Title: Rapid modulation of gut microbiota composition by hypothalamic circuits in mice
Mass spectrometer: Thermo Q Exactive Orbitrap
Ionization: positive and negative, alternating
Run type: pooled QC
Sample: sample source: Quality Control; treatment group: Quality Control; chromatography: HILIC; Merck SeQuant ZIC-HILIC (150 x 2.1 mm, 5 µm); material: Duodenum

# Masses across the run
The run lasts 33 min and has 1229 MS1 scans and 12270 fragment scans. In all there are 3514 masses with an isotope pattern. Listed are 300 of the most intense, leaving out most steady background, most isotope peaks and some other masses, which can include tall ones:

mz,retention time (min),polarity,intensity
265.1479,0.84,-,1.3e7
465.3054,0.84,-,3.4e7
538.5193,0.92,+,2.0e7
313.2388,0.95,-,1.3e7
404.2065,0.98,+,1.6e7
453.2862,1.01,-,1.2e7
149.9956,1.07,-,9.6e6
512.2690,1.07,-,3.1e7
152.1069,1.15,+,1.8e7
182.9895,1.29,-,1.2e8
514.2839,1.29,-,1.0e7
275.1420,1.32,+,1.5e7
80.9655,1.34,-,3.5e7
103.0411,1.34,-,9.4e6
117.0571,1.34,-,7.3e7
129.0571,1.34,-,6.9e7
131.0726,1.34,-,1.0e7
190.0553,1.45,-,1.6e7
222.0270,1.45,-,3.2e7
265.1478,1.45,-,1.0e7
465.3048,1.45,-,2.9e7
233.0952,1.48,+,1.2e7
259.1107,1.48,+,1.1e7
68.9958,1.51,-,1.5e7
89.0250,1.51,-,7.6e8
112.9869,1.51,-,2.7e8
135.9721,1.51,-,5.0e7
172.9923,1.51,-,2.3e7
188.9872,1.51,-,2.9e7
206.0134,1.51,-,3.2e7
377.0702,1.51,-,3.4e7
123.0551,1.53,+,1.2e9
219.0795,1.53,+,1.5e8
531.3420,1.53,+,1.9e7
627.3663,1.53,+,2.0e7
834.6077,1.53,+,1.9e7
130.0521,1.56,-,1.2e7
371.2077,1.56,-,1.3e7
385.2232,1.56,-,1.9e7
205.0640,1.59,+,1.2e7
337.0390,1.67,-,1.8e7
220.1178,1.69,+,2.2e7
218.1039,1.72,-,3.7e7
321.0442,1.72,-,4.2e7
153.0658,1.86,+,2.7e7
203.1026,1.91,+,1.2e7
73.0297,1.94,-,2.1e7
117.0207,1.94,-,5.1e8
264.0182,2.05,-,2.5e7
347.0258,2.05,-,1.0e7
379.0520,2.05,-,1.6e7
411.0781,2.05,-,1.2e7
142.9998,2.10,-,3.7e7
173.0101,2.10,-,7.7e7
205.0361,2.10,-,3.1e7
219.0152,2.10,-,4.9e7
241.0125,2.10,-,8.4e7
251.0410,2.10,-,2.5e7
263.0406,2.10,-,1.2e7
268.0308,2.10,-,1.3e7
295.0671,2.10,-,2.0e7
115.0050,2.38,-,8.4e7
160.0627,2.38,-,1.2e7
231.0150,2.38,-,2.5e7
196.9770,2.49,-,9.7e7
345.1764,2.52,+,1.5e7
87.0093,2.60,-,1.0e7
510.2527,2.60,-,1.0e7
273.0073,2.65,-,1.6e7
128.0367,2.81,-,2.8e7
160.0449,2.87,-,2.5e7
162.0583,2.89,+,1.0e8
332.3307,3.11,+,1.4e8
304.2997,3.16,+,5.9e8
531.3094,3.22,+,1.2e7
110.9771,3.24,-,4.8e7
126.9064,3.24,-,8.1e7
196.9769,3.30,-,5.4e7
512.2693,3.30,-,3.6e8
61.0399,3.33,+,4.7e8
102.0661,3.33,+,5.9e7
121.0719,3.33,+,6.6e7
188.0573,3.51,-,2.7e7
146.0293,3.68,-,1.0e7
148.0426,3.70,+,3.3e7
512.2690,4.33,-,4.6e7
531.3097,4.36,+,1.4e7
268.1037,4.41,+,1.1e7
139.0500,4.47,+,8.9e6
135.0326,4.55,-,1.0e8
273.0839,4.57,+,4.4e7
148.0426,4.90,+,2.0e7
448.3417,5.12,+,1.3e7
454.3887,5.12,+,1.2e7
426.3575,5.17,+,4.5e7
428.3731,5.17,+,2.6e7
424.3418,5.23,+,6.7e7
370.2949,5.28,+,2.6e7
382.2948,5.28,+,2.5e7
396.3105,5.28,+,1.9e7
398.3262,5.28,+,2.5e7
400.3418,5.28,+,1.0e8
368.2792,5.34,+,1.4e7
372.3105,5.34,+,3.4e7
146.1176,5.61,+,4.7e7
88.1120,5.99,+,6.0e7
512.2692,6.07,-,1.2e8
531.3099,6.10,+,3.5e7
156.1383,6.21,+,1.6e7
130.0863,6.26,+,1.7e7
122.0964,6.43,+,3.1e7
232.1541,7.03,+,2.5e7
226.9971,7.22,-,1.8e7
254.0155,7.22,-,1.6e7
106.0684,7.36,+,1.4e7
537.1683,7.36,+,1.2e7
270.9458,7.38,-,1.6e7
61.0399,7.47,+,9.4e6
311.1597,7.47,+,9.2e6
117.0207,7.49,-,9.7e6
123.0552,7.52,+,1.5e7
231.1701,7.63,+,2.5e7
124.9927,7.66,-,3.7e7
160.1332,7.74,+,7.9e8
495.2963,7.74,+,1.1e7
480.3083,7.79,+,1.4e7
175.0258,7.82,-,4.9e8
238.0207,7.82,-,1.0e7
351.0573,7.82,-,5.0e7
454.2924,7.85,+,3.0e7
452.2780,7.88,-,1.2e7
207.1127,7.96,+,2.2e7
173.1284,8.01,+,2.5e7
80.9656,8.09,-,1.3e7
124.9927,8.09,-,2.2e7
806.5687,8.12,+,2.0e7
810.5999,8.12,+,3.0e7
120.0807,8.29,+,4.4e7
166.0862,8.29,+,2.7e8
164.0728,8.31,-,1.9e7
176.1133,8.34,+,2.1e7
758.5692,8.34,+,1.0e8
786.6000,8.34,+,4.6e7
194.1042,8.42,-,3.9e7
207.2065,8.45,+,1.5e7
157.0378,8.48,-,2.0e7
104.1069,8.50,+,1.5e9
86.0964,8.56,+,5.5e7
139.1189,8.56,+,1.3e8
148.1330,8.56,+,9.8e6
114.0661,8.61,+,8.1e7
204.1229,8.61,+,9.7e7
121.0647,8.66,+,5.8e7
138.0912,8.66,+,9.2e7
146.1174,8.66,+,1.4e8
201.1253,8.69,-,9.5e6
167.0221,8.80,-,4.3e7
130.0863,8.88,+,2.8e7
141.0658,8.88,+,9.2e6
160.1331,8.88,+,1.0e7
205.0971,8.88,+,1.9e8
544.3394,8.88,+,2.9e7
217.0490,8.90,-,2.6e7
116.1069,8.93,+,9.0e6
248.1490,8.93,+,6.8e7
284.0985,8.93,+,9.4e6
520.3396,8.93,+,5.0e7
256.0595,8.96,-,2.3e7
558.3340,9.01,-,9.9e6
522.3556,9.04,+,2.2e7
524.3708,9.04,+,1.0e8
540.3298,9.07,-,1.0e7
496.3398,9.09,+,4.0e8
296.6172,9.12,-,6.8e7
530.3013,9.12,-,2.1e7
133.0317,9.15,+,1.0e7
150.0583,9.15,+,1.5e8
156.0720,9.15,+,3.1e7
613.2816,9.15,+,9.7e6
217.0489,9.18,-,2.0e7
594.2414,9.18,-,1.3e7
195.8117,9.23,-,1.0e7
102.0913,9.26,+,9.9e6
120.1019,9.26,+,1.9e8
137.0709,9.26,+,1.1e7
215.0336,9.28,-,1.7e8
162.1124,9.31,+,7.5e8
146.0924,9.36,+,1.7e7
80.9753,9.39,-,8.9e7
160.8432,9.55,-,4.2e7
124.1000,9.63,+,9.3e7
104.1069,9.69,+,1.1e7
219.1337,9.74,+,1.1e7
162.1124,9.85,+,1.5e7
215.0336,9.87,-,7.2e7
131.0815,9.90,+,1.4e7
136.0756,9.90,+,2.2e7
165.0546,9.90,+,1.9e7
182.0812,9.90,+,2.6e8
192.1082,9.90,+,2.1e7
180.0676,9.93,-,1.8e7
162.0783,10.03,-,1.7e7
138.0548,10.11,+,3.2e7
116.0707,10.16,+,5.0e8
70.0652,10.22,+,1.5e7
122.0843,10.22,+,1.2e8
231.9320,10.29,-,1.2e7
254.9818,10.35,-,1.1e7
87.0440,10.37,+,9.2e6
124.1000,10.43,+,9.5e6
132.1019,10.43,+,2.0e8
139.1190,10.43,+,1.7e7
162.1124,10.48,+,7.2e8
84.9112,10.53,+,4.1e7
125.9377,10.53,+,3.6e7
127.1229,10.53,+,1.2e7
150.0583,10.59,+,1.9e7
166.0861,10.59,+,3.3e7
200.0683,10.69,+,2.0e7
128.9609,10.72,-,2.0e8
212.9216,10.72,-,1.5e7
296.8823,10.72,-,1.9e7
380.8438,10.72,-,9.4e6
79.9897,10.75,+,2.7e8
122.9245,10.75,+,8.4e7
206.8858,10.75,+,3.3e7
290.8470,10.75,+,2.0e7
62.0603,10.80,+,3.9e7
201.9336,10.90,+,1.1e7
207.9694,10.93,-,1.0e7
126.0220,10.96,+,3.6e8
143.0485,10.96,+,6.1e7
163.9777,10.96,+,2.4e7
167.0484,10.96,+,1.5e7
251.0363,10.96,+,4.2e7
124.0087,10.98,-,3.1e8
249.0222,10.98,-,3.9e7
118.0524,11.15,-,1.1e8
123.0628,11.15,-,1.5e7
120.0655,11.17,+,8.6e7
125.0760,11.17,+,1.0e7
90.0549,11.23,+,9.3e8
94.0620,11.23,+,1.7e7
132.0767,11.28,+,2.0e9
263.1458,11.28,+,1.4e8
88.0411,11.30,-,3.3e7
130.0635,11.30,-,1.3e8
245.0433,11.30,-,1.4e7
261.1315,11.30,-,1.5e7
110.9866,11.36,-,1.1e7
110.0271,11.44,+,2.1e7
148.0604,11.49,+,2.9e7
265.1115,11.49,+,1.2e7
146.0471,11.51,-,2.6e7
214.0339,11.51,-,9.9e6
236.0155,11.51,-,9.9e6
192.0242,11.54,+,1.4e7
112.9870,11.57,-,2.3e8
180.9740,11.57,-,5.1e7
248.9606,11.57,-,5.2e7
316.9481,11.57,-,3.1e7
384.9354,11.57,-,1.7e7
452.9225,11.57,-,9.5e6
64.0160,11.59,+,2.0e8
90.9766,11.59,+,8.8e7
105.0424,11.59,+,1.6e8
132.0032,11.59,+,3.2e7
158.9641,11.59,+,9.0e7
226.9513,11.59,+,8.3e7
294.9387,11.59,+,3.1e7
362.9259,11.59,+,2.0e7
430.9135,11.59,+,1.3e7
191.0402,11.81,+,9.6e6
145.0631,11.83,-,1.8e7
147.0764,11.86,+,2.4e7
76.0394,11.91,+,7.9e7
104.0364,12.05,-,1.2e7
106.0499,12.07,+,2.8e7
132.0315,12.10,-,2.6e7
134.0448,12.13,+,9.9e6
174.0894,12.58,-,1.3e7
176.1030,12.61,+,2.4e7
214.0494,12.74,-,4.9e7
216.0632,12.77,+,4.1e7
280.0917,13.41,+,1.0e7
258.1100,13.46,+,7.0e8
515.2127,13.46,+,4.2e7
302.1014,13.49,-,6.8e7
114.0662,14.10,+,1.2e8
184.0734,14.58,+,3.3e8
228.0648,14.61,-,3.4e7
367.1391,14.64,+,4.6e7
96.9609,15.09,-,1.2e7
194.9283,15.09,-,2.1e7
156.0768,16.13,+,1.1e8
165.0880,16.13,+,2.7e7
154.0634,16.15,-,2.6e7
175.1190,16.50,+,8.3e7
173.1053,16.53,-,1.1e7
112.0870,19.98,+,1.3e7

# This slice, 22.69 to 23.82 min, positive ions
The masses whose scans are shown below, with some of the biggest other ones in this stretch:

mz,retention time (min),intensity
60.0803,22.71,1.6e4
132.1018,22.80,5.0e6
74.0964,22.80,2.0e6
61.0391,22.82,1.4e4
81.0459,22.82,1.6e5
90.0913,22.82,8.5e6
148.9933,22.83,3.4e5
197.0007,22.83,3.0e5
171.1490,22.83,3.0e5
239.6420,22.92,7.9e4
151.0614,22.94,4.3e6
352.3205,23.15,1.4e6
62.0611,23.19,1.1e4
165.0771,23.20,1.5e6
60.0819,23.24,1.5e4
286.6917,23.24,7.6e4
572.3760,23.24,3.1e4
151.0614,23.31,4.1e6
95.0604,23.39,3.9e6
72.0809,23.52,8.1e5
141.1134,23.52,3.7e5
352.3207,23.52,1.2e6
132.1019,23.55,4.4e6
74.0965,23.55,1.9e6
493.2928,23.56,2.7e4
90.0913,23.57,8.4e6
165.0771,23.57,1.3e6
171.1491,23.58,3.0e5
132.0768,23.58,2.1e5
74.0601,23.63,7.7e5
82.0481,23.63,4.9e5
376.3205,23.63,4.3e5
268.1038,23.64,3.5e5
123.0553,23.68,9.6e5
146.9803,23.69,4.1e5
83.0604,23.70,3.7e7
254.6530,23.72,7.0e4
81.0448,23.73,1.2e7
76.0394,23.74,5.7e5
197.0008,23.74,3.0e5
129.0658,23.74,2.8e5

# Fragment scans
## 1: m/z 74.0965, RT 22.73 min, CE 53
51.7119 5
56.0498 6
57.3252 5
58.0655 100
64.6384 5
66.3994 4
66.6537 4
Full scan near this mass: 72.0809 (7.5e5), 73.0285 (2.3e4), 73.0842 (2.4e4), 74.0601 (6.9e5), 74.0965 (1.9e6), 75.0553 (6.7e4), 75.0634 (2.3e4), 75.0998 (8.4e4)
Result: Ion C4H12N+, likely [M+H]+ of C4H11N; structure open. (p = 0.79). Class: Organonitrogen compounds. This scan alone may not settle the call.
Ranked candidates:
  N-methylpropylamine, CCCNC as [M+H]+, p=12%
  Diethylamine, CCNCC as [M+H]+, p=6%
  N-Butylamine, CCCCN as [M+H]+, p=6%
  Tetramethylammonium, C[N+](C)(C)C as [M]+, p=4%
  something else, p=72%
Fragment ions:
  58.0655 = C3H8N+ (CH4 lost)

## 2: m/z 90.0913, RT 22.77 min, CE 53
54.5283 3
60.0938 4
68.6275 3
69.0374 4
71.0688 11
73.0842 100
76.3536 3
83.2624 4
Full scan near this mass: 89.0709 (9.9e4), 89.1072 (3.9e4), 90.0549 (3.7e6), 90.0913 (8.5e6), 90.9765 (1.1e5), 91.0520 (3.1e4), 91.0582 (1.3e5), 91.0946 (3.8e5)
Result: Tentative composition C4H12NO+. Much of the strong signal is not assigned to this ion.

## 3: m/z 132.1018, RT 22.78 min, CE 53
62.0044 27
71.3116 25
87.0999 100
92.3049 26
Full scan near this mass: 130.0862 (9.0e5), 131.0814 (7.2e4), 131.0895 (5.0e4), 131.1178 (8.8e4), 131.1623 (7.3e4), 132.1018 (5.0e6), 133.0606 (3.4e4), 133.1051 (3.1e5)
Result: The ion is C6H14NO2+. This scan alone may not settle the call. Much of the strong signal is not assigned to this ion.

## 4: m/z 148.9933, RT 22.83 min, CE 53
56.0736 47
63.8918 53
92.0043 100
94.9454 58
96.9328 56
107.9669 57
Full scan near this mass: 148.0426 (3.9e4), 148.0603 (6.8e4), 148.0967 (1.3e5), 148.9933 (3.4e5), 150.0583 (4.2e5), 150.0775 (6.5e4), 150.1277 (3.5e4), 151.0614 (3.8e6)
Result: Likely inorganic or metal-containing ion. (p = 0.65)

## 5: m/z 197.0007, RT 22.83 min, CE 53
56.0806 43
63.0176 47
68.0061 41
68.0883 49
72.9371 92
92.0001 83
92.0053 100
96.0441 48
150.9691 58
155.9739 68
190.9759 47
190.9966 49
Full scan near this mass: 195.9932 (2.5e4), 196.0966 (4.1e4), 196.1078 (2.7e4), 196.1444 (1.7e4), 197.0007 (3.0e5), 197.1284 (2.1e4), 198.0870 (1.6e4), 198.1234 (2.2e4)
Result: Likely inorganic or metal-containing ion. This scan alone may not settle the call. (p = 0.78)

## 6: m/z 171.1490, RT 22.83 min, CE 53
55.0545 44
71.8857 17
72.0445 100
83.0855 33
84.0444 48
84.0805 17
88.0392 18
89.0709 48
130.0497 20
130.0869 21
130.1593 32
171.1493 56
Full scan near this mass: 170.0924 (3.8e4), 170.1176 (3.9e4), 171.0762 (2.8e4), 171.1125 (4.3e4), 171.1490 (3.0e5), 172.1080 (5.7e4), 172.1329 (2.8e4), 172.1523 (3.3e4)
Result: [M+H]+ of C9H18N2O; best candidate, uncertain: 3-Cyclohexyl-1,1-dimethylurea, CN(C)C(=O)NC1CCCCC1. (p = 0.61).
Ranked candidates for C9H18N2O [M+H]+:
  3-Cyclohexyl-1,1-dimethylurea, CN(C)C(=O)NC1CCCCC1, p=61%
  N,N,4,4,6-pentamethyl-5,6-dihydro-1,3-oxazin-2-amine, CC1CC(C)(C)N=C(N(C)C)O1, p=10%
  something else, p=29%
Fragment ions:
  55.0545 = C4H7+
  72.0445 = C3H6NO+ (C6H13N lost)
  83.0855 = C6H11+ (C3H8N2O lost)
  84.0444 = C4H6NO+ (C5H13N lost)
  84.0805 = C5H10N+ (C4H9NO lost)
  89.0709 = C3H9N2O+ (C6H10 lost)
  171.1493 = C9H19N2O+ precursor

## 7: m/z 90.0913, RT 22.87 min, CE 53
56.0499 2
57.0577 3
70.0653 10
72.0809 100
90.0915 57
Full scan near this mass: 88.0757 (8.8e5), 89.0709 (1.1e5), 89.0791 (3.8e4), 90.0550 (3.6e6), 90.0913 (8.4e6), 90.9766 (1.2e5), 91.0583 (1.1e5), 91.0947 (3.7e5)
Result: [M+H]+ of C4H11NO, probably Dimethylethanolamine, CN(C)CCO. (p = 0.77). Class: Organonitrogen compounds.
Ranked candidates for C4H11NO [M+H]+:
  Dimethylethanolamine, CN(C)CCO, p=77%
  something else, p=23%
Fragment ions:
  72.0809 = C4H10N+ (H2O lost)
  90.0915 = C4H12NO+ precursor

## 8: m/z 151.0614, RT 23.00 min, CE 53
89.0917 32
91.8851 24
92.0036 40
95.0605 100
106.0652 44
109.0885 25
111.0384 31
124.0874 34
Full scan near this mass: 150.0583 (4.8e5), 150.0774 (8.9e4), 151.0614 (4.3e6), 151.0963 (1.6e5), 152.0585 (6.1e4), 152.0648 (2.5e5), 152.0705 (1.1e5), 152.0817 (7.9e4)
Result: The ion is C6H7N4O+. This scan alone may not settle the call. Much of the strong signal is not assigned to this ion.

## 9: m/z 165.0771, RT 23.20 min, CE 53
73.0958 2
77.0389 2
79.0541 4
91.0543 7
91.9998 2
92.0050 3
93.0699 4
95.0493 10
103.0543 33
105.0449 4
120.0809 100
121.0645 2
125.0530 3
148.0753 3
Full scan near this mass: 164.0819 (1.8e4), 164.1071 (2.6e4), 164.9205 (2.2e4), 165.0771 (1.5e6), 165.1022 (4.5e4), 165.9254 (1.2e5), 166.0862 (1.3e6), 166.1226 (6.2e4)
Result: The ion is C7H9N4O+. This scan alone may not settle the call. Much of the strong signal is not assigned to this ion.

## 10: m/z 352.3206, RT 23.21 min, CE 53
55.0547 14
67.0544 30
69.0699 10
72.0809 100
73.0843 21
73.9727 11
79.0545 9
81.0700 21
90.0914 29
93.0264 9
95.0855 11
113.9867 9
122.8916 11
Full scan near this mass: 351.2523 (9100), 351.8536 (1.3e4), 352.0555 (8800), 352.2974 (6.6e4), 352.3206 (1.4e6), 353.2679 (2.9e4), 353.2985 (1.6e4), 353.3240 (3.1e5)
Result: [M+H]+ of C22H41NO2; a weak lead is 2-(dimethylamino)ethyl (9Z,12Z)-octadeca-9,12-dienoate, CCCCCC=CCC=CCCCCCCCC(=O)OCCN(C)C or something close to it. (p = 0.53). Class: Fatty Acyls.
Fragment ions:
  55.0547 = C4H7+
  67.0544 = C5H7+
  69.0699 = C5H9+
  72.0809 = C4H10N+
  79.0545 = C6H7+
  81.0700 = C6H9+
  90.0914 = C4H12NO+
  95.0855 = C7H11+

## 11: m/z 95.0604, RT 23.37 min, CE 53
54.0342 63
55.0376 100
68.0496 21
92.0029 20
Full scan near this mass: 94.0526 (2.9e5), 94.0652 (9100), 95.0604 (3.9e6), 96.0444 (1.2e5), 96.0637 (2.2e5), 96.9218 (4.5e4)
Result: The ion is C5H7N2+. Possibly formed in the source. Much of the strong signal is not assigned to this ion.

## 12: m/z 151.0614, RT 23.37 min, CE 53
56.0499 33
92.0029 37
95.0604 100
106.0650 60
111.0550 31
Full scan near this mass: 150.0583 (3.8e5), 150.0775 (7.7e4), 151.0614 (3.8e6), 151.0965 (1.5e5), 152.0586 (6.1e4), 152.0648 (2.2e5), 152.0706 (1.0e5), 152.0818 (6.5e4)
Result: Ion C6H7N4O+, likely [M+H]+ of C6H6N4O; structure open. (p = 0.93). Class: Imidazopyrimidines. This scan alone may not settle the call.
Ranked candidates for C6H6N4O [M+H]+:
  1-Methylhypoxanthine, Cn1cnc2nc[nH]c2c1=O, p=20%
  7-methyl-1H-purin-6-one, Cn1cnc2nc[nH]c(=O)c21, p=6%
  Cn1cnc(O)c2ncnc1-2 (in silico), p=5%
  9-methyl-1H-purin-6-one, Cn1cnc2c(=O)[nH]cnc21, p=3%
  something else, p=66%
Fragment ions:
  56.0499 = C3H6N+ (C3HN3O lost)
  95.0604 = C5H7N2+ (CN2O lost)
  111.0550 = C5H7N2O+ (CN2 lost)

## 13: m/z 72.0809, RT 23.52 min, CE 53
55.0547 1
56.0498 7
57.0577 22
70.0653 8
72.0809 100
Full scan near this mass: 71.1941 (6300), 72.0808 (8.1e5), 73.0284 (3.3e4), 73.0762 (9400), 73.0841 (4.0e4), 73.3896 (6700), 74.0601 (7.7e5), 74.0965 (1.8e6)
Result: The ion is C4H10N+. (p = 1.00).
Fragment ions:
  55.0547 = C4H7+ (NH3 lost)
  56.0498 = C3H6N+ (CH4 lost)
  72.0809 = C4H10N+ precursor

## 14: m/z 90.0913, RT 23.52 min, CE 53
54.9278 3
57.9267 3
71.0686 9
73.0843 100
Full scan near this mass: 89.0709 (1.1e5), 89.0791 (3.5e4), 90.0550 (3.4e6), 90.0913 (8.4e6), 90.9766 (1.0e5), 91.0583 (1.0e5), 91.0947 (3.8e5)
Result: Tentative composition C4H12NO+. Much of the strong signal is not assigned to this ion.

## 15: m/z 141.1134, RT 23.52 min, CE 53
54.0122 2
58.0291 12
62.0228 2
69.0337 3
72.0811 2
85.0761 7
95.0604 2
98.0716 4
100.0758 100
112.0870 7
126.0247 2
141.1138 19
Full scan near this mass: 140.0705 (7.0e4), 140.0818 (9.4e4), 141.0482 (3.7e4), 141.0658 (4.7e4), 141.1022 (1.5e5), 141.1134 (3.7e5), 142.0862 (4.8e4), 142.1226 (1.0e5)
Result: The ion is C6H13N4+.

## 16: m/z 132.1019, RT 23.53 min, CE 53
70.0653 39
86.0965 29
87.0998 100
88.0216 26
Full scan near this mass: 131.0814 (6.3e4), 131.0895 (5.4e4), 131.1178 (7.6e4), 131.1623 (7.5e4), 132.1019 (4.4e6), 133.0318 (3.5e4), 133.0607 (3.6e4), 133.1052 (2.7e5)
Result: Ion C6H14NO2+, likely [M+H]+ of C6H13NO2; structure open. Much of the strong signal is not assigned to this ion.

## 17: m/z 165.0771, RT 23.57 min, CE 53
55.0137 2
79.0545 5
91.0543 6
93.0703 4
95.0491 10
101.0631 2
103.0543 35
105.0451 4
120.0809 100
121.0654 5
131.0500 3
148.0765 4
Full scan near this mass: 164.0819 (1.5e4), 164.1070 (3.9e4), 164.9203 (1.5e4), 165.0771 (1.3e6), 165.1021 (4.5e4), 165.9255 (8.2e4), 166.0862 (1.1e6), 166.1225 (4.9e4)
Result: The ion is C7H9N4O+. This scan alone may not settle the call. Much of the strong signal is not assigned to this ion.

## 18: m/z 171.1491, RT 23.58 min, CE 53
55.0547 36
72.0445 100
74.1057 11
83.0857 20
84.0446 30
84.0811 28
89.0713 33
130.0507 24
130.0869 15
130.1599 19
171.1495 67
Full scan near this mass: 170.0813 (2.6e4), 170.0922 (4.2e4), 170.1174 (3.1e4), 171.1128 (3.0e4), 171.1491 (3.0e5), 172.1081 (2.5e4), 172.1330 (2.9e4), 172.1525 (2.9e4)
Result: [M+H]+ of C9H18N2O; best candidate, uncertain: 3-Cyclohexyl-1,1-dimethylurea, CN(C)C(=O)NC1CCCCC1. (p = 0.61).
Ranked candidates for C9H18N2O [M+H]+:
  3-Cyclohexyl-1,1-dimethylurea, CN(C)C(=O)NC1CCCCC1, p=61%
  N,N,4,4,6-pentamethyl-5,6-dihydro-1,3-oxazin-2-amine, CC1CC(C)(C)N=C(N(C)C)O1, p=10%
  something else, p=29%
Fragment ions:
  55.0547 = C4H7+
  72.0445 = C3H6NO+ (C6H13N lost)
  83.0857 = C6H11+ (C3H8N2O lost)
  84.0446 = C4H6NO+ (C5H13N lost)
  84.0811 = C5H10N+ (C4H9NO lost)
  89.0713 = C3H9N2O+ (C6H10 lost)
  171.1495 = C9H19N2O+ precursor

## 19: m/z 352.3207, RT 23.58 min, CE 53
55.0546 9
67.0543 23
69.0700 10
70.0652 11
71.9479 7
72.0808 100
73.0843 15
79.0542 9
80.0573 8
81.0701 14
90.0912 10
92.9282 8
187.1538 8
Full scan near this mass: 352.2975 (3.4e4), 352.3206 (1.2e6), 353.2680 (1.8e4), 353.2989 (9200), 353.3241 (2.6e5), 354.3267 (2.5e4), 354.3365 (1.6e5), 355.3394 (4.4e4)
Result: [M+H]+ of C22H41NO2; a weak lead is 2-(dimethylamino)ethyl (9Z,12Z)-octadeca-9,12-dienoate, CCCCCC=CCC=CCCCCCCCC(=O)OCCN(C)C or something close to it. (p = 0.53). Class: Fatty Acyls.
Fragment ions:
  55.0546 = C4H7+
  67.0543 = C5H7+
  69.0700 = C5H9+
  70.0652 = C4H8N+
  72.0808 = C4H10N+
  79.0542 = C6H7+
  81.0701 = C6H9+
  90.0912 = C4H12NO+

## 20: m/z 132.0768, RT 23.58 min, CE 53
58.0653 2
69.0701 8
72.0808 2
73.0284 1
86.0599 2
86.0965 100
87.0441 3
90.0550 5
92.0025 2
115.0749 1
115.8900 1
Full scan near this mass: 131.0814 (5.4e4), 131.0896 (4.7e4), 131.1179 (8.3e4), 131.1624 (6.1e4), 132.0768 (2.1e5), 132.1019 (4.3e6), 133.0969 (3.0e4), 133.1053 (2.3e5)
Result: The ion is C4H10N3O2+. Much of the strong signal is not assigned to this ion. The spectrum may be mixed.

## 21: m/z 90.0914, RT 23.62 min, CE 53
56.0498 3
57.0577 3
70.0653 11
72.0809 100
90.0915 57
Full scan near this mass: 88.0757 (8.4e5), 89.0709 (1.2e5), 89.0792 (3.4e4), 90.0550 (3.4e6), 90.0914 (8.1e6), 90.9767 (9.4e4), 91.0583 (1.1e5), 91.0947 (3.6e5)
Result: [M+H]+ of C4H11NO, probably Dimethylethanolamine, CN(C)CCO. (p = 0.77). Class: Organonitrogen compounds.
Ranked candidates for C4H11NO [M+H]+:
  Dimethylethanolamine, CN(C)CCO, p=77%
  something else, p=23%
Fragment ions:
  72.0809 = C4H10N+ (H2O lost)
  90.0915 = C4H12NO+ precursor

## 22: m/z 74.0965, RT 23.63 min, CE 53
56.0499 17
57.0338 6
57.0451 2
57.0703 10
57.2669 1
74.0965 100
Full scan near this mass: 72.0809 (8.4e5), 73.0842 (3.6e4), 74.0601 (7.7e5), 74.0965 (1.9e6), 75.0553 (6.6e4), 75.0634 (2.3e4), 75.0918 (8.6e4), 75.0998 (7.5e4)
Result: Tentative composition C4H12N+.

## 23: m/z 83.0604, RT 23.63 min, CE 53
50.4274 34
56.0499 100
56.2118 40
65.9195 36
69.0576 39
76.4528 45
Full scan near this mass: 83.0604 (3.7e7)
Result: Ion C4H7N2+, likely [M+H]+ of C4H6N2; structure open.

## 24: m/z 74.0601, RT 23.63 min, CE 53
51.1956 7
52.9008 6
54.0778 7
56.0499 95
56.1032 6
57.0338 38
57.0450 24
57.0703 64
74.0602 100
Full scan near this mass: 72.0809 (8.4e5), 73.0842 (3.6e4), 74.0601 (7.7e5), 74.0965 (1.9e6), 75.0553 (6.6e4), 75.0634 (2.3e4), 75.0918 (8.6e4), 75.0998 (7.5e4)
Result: Ion C3H8NO+, likely [M+H]+ of C3H7NO; structure open. This scan alone may not settle the call. (p = 0.85) The spectrum may be mixed.
Ranked candidates for C3H7NO [M+H]+:
  Aminoacetone, CC(=O)CN, p=46%
  something else, p=54%
Fragment ions:
  56.0499 = C3H6N+ (H2O lost)
  57.0338 = C3H5O+ (NH3 lost)
  74.0602 = C3H8NO+ precursor

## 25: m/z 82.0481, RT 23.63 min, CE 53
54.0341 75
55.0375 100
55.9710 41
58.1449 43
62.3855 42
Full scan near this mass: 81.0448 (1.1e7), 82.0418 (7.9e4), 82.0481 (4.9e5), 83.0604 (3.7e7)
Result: The ion is C4H5N2+. The selected precursor is its M+1 isotope peak.

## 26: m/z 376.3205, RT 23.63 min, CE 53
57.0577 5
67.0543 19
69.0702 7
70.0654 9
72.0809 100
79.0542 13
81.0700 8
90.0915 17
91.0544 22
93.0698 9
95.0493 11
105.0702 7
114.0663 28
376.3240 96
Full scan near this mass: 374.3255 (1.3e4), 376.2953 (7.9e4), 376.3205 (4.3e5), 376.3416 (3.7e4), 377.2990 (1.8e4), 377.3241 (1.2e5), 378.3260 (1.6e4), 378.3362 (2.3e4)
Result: Small ions: 114.0663 C4H8N3O+, 105.0702 C8H9+, 95.0493 C6H7O+, 93.0698 C7H9+, 91.0544 C7H7+, 90.0915 C4H12NO+, 81.0700 C6H9+, 79.0542 C6H7+, 72.0809 C4H10N+, 70.0654 C4H8N+, 69.0702 C5H9+, 67.0543 C5H7+. Often a marker: 91.0544 (benzyl or tropylium); isomers are possible. Formula: undetermined. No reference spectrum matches.

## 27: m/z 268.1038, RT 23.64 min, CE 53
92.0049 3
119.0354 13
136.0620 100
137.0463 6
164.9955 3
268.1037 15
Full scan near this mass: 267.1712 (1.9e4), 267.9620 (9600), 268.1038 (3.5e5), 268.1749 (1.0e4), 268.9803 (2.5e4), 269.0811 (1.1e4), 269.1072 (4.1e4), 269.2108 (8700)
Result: [M+H]+ of C10H13N5O4, probably Adenosine, Nc1ncnc2c1ncn2C1OC(CO)C(O)C1O. (p = 0.84). Class: Purine nucleosides.
Ranked candidates for C10H13N5O4 [M+H]+:
  Adenosine, Nc1ncnc2c1ncn2C1OC(CO)C(O)C1O, p=84%
  something else, p=16%
Fragment ions:
  119.0354 = C5H3N4+
  136.0620 = C5H6N5+ protonated adenine
  137.0463 = C5H5N4O+
  268.1037 = C10H14N5O4+ precursor

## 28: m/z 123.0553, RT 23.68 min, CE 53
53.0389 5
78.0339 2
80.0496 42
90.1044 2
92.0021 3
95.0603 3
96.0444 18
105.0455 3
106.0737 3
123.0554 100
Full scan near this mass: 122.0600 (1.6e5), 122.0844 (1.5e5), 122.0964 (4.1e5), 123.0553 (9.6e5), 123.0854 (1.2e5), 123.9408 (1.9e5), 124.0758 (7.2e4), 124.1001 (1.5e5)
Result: [M+H]+ of C6H6N2O; best candidate, uncertain: Nicotinamide, NC(=O)c1cccnc1. (p = 0.63). Class: Pyridines and derivatives.
Ranked candidates for C6H6N2O [M+H]+:
  Nicotinamide, NC(=O)c1cccnc1, p=63%
  something else, p=37%
Fragment ions:
  53.0389 = C4H5+ (C2H2N2O lost)
  78.0339 = C5H4N+ (CH3NO lost)
  80.0496 = C5H6N+ (HNCO lost)
  95.0603 = C5H7N2+ (CO lost)
  96.0444 = C5H6NO+ (HCN lost)
  105.0455 = C6H5N2+ (H2O lost)
  123.0554 = C6H7N2O+ precursor

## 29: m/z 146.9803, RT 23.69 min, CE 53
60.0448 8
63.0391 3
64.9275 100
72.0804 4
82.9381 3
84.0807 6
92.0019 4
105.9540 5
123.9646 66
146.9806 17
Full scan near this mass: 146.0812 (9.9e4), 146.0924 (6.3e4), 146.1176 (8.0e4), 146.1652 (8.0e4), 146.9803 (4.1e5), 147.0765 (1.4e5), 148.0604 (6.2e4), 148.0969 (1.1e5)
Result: Likely inorganic or metal-containing ion. (p = 0.80)

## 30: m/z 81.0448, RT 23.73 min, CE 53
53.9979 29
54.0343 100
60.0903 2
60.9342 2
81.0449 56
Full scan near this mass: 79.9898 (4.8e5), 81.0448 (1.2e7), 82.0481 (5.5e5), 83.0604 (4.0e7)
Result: Tentative composition C4H5N2+. (p = 0.75).
Ranked candidates for C4H4N2 [M+H]+:
  Pyrimidine, c1cncnc1, p=35%
  Pyrazine, c1cnccn1, p=8%
  Pyridazine, c1ccnnc1, p=4%
  something else, p=53%
Fragment ions:
  54.0343 = C3H4N+ (HCN lost)
  81.0449 = C4H5N2+ precursor

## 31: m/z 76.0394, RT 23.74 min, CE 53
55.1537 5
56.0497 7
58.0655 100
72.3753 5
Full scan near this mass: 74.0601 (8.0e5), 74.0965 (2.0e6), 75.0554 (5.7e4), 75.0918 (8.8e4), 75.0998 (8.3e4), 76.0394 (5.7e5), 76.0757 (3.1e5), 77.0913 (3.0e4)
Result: The ion is C2H6NO2+. Much of the strong signal is not assigned to this ion.

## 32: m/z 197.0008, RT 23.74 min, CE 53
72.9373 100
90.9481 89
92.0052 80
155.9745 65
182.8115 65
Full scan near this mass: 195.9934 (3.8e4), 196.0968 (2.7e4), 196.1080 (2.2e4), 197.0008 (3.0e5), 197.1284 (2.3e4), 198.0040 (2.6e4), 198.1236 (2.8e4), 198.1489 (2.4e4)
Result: Likely inorganic or metal-containing ion. (p = 0.65)

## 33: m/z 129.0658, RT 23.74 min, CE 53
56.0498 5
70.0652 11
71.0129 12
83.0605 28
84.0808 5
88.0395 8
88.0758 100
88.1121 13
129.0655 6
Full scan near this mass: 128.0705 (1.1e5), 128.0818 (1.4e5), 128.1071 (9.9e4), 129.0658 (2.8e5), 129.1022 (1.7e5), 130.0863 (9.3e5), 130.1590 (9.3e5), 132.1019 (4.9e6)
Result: Ion C5H9N2O2+, likely [M+H]+ of C5H8N2O2; structure open. Much of the strong signal is not assigned to this ion.

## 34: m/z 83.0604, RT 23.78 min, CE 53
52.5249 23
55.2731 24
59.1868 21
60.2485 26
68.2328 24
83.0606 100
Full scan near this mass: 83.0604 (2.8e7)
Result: The ion is C4H7N2+. This scan alone may not settle the call. Much of the strong signal is not assigned to this ion.

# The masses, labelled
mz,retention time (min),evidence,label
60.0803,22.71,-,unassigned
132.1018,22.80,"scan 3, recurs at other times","probably C6H14NO2+ (the spectrum may be mixed) (perhaps background, or a peak's tail)"
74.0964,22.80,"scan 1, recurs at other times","probably C4H11N [M+H]+ (perhaps background, or a peak's tail)"
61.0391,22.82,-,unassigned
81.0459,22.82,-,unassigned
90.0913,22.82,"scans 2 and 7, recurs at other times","likely Dimethylethanolamine, C4H11NO [M+H]+ (perhaps background, or a peak's tail)"
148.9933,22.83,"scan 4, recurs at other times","probably an inorganic or metal-containing ion (perhaps background, or a peak's tail)"
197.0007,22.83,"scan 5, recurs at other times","probably an inorganic or metal-containing ion (perhaps background, or a peak's tail)"
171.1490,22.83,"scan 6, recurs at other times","tentatively 3-Cyclohexyl-1,1-dimethylurea, C9H18N2O [M+H]+ (perhaps background, or a peak's tail)"
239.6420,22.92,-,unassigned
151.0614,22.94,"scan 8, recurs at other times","probably C6H7N4O+ (the spectrum may be mixed) (perhaps background, or a peak's tail)"
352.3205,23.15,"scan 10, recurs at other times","tentatively 2-(dimethylamino)ethyl (9Z,12Z)-octadeca-9,12-dienoate or an isomer, C22H41NO2 [M+H]+ (perhaps background, or a peak's tail)"
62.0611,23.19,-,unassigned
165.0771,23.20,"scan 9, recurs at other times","probably C7H9N4O+ (the spectrum may be mixed) (perhaps background, or a peak's tail)"
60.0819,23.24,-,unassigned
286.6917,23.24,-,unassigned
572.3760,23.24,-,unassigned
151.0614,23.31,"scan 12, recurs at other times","probably C6H6N4O [M+H]+ (perhaps background, or a peak's tail)"
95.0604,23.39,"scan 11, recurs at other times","probably C5H7N2+ (the spectrum may be mixed) (perhaps background, or a peak's tail)"
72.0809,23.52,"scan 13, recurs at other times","C4H10N+ (perhaps background, or a peak's tail)"
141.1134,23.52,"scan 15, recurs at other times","probably C6H13N4+ (perhaps background, or a peak's tail)"
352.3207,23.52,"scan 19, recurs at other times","tentatively 2-(dimethylamino)ethyl (9Z,12Z)-octadeca-9,12-dienoate or an isomer, C22H41NO2 [M+H]+ (perhaps background, or a peak's tail)"
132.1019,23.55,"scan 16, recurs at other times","probably C6H13NO2 [M+H]+ (the spectrum may be mixed) (perhaps background, or a peak's tail)"
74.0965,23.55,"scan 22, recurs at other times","tentatively C4H12N+ (perhaps background, or a peak's tail)"
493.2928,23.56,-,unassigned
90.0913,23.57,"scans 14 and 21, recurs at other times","likely Dimethylethanolamine, C4H11NO [M+H]+ (perhaps background, or a peak's tail)"
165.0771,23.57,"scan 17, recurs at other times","probably C7H9N4O+ (the spectrum may be mixed) (perhaps background, or a peak's tail)"
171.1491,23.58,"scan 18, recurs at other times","tentatively 3-Cyclohexyl-1,1-dimethylurea, C9H18N2O [M+H]+ (perhaps background, or a peak's tail)"
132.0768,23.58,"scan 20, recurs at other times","probably C4H10N3O2+ (the spectrum may be mixed) (perhaps background, or a peak's tail)"
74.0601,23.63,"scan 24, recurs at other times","probably C3H7NO [M+H]+ (the spectrum may be mixed) (perhaps background, or a peak's tail)"
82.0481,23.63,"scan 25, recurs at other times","perhaps an isotope peak of C4H5N2+ (perhaps background, or a peak's tail)"
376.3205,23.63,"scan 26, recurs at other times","unassigned (perhaps background, or a peak's tail)"
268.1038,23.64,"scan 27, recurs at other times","likely Adenosine, C10H13N5O4 [M+H]+ (perhaps background, or a peak's tail)"
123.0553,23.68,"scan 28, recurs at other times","tentatively Nicotinamide, C6H6N2O [M+H]+ (perhaps background, or a peak's tail)"
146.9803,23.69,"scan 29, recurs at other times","probably an inorganic or metal-containing ion (perhaps background, or a peak's tail)"
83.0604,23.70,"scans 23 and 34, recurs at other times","probably C4H6N2 [M+H]+ (perhaps background, or a peak's tail)"
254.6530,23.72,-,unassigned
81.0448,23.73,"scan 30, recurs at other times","tentatively C4H5N2+ (perhaps background, or a peak's tail)"
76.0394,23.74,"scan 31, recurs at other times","probably C2H6NO2+ (the spectrum may be mixed) (perhaps background, or a peak's tail)"
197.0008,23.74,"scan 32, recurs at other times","probably an inorganic or metal-containing ion (perhaps background, or a peak's tail)"
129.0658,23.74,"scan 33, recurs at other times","probably C5H8N2O2 [M+H]+ (the spectrum may be mixed) (perhaps background, or a peak's tail)"